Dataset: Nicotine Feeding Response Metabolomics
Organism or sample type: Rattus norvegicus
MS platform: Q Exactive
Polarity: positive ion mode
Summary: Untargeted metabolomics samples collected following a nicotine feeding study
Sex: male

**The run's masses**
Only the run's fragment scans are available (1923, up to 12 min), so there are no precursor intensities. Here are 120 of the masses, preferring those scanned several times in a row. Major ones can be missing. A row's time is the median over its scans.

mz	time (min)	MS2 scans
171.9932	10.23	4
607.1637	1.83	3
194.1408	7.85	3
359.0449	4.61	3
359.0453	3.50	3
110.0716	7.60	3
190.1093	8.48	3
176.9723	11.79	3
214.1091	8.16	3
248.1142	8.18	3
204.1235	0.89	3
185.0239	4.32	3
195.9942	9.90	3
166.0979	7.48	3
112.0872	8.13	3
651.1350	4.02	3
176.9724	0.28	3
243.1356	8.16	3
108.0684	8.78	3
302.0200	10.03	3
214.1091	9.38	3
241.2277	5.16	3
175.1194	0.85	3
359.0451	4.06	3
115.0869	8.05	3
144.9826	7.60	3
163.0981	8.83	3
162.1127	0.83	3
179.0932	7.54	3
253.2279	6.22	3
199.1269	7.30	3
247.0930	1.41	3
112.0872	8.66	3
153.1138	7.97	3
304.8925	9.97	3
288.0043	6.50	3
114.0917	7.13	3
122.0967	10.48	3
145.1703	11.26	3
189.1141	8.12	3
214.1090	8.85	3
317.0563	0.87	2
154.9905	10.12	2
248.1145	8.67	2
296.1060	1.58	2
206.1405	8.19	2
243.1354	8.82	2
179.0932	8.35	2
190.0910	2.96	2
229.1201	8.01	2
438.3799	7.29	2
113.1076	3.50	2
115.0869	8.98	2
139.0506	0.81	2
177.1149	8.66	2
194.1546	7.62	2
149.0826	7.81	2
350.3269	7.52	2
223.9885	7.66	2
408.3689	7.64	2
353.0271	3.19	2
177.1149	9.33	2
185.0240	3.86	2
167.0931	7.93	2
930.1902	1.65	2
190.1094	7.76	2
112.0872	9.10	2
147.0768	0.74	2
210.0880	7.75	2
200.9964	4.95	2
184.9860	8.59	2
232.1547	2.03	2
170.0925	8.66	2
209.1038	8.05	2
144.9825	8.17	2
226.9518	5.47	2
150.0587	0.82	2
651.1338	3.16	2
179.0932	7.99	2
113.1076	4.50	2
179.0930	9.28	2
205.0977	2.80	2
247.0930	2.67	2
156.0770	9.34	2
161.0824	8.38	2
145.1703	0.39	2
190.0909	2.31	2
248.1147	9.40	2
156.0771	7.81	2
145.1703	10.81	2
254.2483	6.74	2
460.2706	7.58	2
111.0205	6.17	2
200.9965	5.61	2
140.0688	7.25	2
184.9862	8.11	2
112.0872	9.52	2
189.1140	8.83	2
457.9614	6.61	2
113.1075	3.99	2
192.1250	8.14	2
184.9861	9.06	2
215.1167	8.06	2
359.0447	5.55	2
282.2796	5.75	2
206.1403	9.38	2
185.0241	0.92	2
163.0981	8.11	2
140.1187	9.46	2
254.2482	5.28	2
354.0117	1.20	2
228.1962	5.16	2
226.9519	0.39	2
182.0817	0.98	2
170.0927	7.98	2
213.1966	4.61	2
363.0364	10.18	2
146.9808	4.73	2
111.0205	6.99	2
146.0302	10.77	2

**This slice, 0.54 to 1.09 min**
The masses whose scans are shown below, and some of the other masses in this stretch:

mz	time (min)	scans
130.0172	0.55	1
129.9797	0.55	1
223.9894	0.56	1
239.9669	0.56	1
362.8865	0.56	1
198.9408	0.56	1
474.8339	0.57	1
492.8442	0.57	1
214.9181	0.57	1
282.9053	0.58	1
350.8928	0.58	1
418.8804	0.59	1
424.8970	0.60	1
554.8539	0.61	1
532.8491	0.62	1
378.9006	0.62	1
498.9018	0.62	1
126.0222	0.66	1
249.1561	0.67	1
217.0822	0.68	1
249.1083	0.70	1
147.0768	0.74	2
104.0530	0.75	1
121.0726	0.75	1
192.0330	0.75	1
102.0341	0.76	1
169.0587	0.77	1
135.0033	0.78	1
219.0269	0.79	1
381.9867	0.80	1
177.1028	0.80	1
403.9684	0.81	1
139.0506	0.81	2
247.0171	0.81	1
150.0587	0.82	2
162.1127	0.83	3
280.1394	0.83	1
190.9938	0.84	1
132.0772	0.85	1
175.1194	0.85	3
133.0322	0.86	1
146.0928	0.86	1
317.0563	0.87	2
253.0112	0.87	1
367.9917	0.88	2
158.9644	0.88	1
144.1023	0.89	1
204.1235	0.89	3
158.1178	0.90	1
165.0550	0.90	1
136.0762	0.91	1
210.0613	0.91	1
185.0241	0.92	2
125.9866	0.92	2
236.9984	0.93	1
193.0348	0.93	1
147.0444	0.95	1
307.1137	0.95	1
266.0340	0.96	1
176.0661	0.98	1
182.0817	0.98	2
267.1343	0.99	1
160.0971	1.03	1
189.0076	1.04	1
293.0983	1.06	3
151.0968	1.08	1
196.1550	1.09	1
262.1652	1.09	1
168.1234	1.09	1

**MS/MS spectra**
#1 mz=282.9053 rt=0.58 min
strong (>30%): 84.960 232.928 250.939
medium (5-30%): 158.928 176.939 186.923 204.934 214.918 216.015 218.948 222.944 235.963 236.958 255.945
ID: Likely inorganic or metal-containing ion. (p = 0.80)

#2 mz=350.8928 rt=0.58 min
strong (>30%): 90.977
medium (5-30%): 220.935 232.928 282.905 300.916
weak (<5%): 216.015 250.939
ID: Likely inorganic or metal-containing ion. (p = 0.80)

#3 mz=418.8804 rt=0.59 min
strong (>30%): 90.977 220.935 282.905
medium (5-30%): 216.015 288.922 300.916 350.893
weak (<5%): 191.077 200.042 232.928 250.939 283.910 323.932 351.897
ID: Likely inorganic or metal-containing ion. (p = 0.80)

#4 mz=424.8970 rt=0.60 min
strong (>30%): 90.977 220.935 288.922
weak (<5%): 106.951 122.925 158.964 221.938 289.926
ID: Likely inorganic or metal-containing ion. A better scan would help confirm this. (p = 0.78)

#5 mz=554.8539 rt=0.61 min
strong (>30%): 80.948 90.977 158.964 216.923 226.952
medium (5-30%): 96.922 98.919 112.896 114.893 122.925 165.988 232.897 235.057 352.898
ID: Likely inorganic or metal-containing ion. (p = 0.80)

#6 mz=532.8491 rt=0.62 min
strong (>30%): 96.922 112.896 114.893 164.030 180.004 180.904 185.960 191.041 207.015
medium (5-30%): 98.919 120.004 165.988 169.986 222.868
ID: Likely inorganic or metal-containing ion. (p = 0.65)

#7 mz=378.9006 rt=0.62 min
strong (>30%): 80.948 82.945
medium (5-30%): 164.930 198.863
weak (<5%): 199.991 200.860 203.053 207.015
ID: Likely inorganic or metal-containing ion. (p = 0.80)

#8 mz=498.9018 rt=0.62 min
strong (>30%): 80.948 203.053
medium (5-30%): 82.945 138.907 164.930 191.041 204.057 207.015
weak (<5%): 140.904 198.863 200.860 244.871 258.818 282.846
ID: Likely salt cluster ion. (p = 0.80)

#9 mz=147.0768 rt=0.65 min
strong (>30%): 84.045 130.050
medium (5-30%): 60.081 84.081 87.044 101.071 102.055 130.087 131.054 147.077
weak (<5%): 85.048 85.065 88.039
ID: C5H10N2O3, seen as [M+H]+. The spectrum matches Glutamine, N=C(O)CCC(N)C(=O)O (MSI level 2). (Organic acids and derivatives / Carboxylic acids and derivatives).
Annotated peaks:
147.077 precursor
130.050 C5H8NO3+ (loss of NH3)
102.055 C4H8NO2+ (loss of CH3NO)
101.071 C4H9N2O+ (loss of CH2O2)
84.045 C4H6NO+ (loss of CH5NO2)

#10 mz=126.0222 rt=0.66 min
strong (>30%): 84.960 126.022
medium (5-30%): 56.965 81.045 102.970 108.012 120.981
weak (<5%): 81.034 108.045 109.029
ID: Composition C2H8NO3S+; not identified further. Much of the strong signal is not assigned to this ion.

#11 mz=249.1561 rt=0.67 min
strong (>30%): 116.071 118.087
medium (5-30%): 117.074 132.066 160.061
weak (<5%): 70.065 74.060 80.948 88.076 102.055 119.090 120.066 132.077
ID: Ranked ion formulas (unconfirmed): C9H21N4O4+, score 0.75. Top candidate: [M+H]+ of C9H20N4O4. Assuming C9H21N4O4+: assigned ions: 160.061 C6H10NO4+, 132.066 C5H10NO3+, 120.066 C4H10NO3+, 118.087 C5H12NO2+, 116.071 C5H10NO2+.

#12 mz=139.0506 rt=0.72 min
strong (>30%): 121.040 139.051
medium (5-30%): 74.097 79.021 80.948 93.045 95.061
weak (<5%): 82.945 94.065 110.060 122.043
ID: Likely Urocanic acid, O=C(O)C=Cc1cnc[nH]1 (C6H6N2O2, [M+H]+). (p = 0.84).
Possible structures for C6H6N2O2 [M+H]+ (probability):
Urocanic acid, O=C(O)C=Cc1cnc[nH]1: 0.84
not listed: 0.16
Annotated peaks:
139.051 precursor
121.040 C6H5N2O+ (loss of H2O)
95.061 C5H7N2+ (loss of CO2)
93.045 C5H5N2+ (loss of CH2O2)

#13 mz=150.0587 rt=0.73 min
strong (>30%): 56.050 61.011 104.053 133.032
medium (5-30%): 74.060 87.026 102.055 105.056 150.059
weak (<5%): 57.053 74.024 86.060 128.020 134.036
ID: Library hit: Methionine; C5H11NO2S; [M+H]+; CSCCC(N)C(=O)O. Belongs to Carboxylic acids and derivatives.
Annotated peaks:
150.059 precursor
133.032 C5H9O2S+ (loss of NH3)
104.053 C4H10NS+ (loss of CH2O2)
102.055 C4H8NO2+ (loss of CH4S)
87.026 C4H7S+ (loss of CH5NO2)
74.060 C3H8NO+ (loss of C2H4OS)
74.024 C2H4NO2+ (loss of C3H8S)
61.011 C2H5S+ (loss of C3H7NO2)
56.050 C3H6N+ (loss of C2H6O2S)

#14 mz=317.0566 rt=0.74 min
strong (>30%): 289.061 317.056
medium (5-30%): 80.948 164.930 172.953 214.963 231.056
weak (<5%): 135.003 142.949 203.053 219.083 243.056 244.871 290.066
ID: Neutral losses: CO to 289.061, C3H2O3 to 231.056.

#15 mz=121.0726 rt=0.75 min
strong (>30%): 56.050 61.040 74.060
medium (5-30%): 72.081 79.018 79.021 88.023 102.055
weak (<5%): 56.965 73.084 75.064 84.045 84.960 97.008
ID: Ion formula probably C2H9N4O2+. A better scan would help confirm this. Much of the strong signal is not assigned to this ion.

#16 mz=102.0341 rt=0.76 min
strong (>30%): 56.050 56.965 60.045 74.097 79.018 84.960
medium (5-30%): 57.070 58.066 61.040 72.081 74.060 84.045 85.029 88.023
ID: Unknown.

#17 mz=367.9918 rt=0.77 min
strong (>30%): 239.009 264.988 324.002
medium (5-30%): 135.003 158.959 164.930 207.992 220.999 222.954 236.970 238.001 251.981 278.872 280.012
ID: Probably not a sample metabolite as such: iron adduct ion, FeC9H14NO11+. (p = 0.81)

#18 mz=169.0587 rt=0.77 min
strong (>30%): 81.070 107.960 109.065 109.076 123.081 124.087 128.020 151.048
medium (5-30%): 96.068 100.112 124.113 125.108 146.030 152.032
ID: Comes out with scan 9, and together they fit one molecule, C5H10N2O3, as [M+H]+ there and [M+Na]+ here. So this ion is probably C5H10N2NaO3+.

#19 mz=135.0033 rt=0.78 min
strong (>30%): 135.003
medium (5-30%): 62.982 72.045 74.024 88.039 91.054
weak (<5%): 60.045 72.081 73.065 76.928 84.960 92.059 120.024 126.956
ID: Unknown.

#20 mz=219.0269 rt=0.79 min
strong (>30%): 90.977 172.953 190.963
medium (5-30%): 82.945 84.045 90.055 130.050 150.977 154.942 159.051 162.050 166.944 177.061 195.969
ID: Likely inorganic or metal-containing ion. (p = 0.80)

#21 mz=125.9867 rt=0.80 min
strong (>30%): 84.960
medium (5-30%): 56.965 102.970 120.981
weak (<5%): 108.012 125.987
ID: Probably not a sample metabolite as such: calcium adduct ion, CaC3H4NO2+. (p = 0.65)

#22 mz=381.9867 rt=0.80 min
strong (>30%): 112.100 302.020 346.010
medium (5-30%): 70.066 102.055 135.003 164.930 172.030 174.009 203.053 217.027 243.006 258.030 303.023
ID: Probably not a sample metabolite as such: iron adduct ion, FeC13H12NO9+. (p = 0.62)

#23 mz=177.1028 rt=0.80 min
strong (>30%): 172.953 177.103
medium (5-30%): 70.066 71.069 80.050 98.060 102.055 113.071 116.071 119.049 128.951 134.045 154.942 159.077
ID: Ion formula probably C10H13N2O+.

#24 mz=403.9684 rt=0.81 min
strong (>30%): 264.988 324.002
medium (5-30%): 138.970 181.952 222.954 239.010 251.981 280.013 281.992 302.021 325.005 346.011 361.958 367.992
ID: Neutral losses: HCl to 367.992, HPO3 to 324.002.

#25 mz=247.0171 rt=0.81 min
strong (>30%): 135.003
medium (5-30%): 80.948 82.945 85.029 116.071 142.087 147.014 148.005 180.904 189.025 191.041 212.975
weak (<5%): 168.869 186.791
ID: Unassigned.

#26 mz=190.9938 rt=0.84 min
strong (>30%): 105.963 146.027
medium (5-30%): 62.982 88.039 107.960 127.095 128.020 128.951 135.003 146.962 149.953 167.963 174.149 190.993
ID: No annotation.

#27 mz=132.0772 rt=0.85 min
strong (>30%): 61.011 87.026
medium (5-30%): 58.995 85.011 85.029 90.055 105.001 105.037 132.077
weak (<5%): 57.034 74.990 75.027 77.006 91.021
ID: Composition C4H10N3O2+; not identified further. Much of the strong signal is not assigned to this ion.

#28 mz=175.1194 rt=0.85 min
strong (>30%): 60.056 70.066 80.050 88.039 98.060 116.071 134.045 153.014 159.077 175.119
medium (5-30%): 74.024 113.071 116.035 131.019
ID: Composition C6H15N4O2+; not identified further. (p = 0.99).
Annotated peaks:
175.119 precursor
116.071 C5H10NO2+ (loss of CH5N3)
113.071 C5H9N2O+ (loss of CH6N2O)
98.060 C5H8NO+ (loss of CH7N3O)
88.039 C3H6NO2+ (loss of C3H9N3)
80.050 C5H6N+
74.024 C2H4NO2+
70.066 C4H8N+

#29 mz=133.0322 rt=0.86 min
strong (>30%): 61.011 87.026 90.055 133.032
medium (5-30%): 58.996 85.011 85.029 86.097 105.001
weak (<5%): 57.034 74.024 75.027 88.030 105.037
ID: Elutes with scan 13, and together they fit one molecule, C5H11NO2S, as [M+H]+ there and [M+H-NH3]+ here. From this scan alone: Tentatively 3-methylsulfanyloxolan-2-one, CSC1CCOC1=O (C5H8O2S, [M+H]+). (p = 0.56).
Possible structures for C5H8O2S [M+H]+ (probability):
3-methylsulfanyloxolan-2-one, CSC1CCOC1=O: 0.56
not listed: 0.44
Annotated peaks:
133.032 precursor
105.037 C4H9OS+ (loss of CO)
105.001 C3H5O2S+ (loss of C2H4)
87.026 C4H7S+ (loss of CH2O2)
85.029 C4H5O2+ (loss of CH4S)
85.011 C4H5S+ (loss of CH4O2)
75.027 C3H7S+ (loss of C2H2O2)
61.011 C2H5S+ (loss of C3H4O2)
58.996 C2H3S+ (loss of C3H6O2)
57.034 C3H5O+ (loss of C2H4OS)

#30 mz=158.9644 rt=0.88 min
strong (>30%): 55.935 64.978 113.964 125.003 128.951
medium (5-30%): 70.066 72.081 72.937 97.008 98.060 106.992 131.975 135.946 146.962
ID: Likely salt cluster ion. (p = 0.80)

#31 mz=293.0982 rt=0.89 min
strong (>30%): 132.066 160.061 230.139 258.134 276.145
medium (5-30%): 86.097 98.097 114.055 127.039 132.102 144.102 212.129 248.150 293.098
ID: Likely EDTA, O=C(O)CN(CCN(CC(=O)O)CC(=O)O)CC(=O)O (C10H16N2O8, [M+H]+). Much of the strong signal is not assigned to this ion.

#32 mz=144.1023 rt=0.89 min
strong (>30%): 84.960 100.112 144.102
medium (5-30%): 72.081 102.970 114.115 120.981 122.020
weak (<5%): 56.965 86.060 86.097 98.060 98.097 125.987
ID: Ion formula probably C7H14NO2+. Much of the strong signal is not assigned to this ion.

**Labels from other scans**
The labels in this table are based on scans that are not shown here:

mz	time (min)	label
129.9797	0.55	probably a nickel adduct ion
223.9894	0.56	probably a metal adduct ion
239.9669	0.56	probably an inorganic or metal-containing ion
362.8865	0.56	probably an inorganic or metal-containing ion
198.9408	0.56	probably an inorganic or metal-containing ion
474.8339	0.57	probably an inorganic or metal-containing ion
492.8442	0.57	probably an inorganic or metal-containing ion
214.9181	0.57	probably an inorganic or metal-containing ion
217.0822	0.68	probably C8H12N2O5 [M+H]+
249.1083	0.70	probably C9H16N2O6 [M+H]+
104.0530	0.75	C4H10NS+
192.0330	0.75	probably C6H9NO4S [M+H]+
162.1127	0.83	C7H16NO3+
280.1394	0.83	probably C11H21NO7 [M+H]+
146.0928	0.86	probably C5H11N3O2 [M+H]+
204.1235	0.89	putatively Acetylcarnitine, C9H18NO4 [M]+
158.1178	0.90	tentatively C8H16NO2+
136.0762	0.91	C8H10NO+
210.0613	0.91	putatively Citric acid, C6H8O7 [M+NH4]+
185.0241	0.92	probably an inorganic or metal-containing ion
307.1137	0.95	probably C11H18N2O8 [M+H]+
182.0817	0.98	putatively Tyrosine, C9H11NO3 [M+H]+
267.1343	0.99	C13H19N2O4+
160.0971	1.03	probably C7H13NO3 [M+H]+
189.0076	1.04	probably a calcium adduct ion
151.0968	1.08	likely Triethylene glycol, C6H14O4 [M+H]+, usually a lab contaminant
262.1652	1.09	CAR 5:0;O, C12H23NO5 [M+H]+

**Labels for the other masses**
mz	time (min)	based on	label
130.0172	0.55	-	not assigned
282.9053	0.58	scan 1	probably an inorganic or metal-containing ion
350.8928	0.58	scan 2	probably an inorganic or metal-containing ion
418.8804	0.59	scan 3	probably an inorganic or metal-containing ion
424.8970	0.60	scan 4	probably an inorganic or metal-containing ion
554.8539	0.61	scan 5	probably an inorganic or metal-containing ion
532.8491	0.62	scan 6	probably an inorganic or metal-containing ion
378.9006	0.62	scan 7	probably an inorganic or metal-containing ion
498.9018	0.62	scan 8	probably a salt cluster ion
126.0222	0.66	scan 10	probably C2H8NO3S+ (the spectrum may be mixed)
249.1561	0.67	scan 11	not assigned
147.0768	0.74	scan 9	putatively Glutamine, C5H10N2O3 [M+H]+
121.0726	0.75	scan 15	tentatively C2H9N4O2+ (the spectrum may be mixed)
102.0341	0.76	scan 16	not assigned
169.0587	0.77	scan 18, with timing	probably [M+Na]+ of the molecule that gives 147.0768 (putatively Glutamine)
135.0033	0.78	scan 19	not assigned
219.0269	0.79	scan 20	probably an inorganic or metal-containing ion
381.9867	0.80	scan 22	probably an iron adduct ion
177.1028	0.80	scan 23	tentatively C10H13N2O+
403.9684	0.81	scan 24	not assigned
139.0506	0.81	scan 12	likely Urocanic acid, C6H6N2O2 [M+H]+
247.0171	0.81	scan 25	not assigned
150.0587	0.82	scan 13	putatively Methionine, C5H11NO2S [M+H]+
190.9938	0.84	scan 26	not assigned
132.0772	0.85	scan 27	probably C4H10N3O2+ (the spectrum may be mixed)
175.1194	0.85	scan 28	C6H15N4O2+
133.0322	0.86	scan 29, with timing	tentatively 3-methylsulfanyloxolan-2-one, C5H8O2S [M+H]+, though it may just be [M+H-NH3]+ of the molecule that gives 150.0587 (putatively Methionine)
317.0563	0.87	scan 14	not assigned
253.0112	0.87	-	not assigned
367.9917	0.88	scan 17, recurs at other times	probably an iron adduct ion (perhaps background, or a peak's tail)
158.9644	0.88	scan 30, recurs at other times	probably a salt cluster ion (perhaps background, or a peak's tail)
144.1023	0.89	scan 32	tentatively C7H14NO2+ (the spectrum may be mixed)
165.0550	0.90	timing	probably [M+H-NH3]+ of the molecule that gives 182.0817 (putatively Tyrosine)
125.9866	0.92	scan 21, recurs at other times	probably a calcium adduct ion (perhaps background, or a peak's tail)
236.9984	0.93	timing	probably [M+2Na-H]+ of the molecule that gives 210.0613 (putatively Citric acid)
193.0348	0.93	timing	probably [M+H]+ of the molecule that gives 210.0613 (putatively Citric acid)
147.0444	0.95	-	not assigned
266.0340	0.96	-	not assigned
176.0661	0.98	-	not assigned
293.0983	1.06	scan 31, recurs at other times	likely EDTA, C10H16N2O8 [M+H]+ (the spectrum may be mixed), usually a lab contaminant (perhaps background, or a peak's tail)
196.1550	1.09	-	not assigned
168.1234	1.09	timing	probably [M+NH4]+ of the molecule that gives 151.0968 (likely Triethylene glycol), usually a lab contaminant

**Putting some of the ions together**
- At 0.74 min, 2 masses probably come from one molecule, putatively Glutamine (C5H10N2O3): 147.0768 [M+H]+ and 169.0587 [M+Na]+.
- At 0.91 min, 3 masses probably come from one molecule, putatively Citric acid (C6H8O7): 210.0613 [M+NH4]+, 193.0348 [M+H]+ and 236.9984 [M+2Na-H]+.
- At 0.98 min, 2 masses probably come from one molecule, putatively Tyrosine (C9H11NO3): 182.0817 [M+H]+ and 165.0550 [M+H-NH3]+.
- At 1.08 min, 2 masses probably come from one molecule, likely Triethylene glycol (C6H14O4), usually a lab contaminant: 151.0968 [M+H]+ and 168.1234 [M+NH4]+.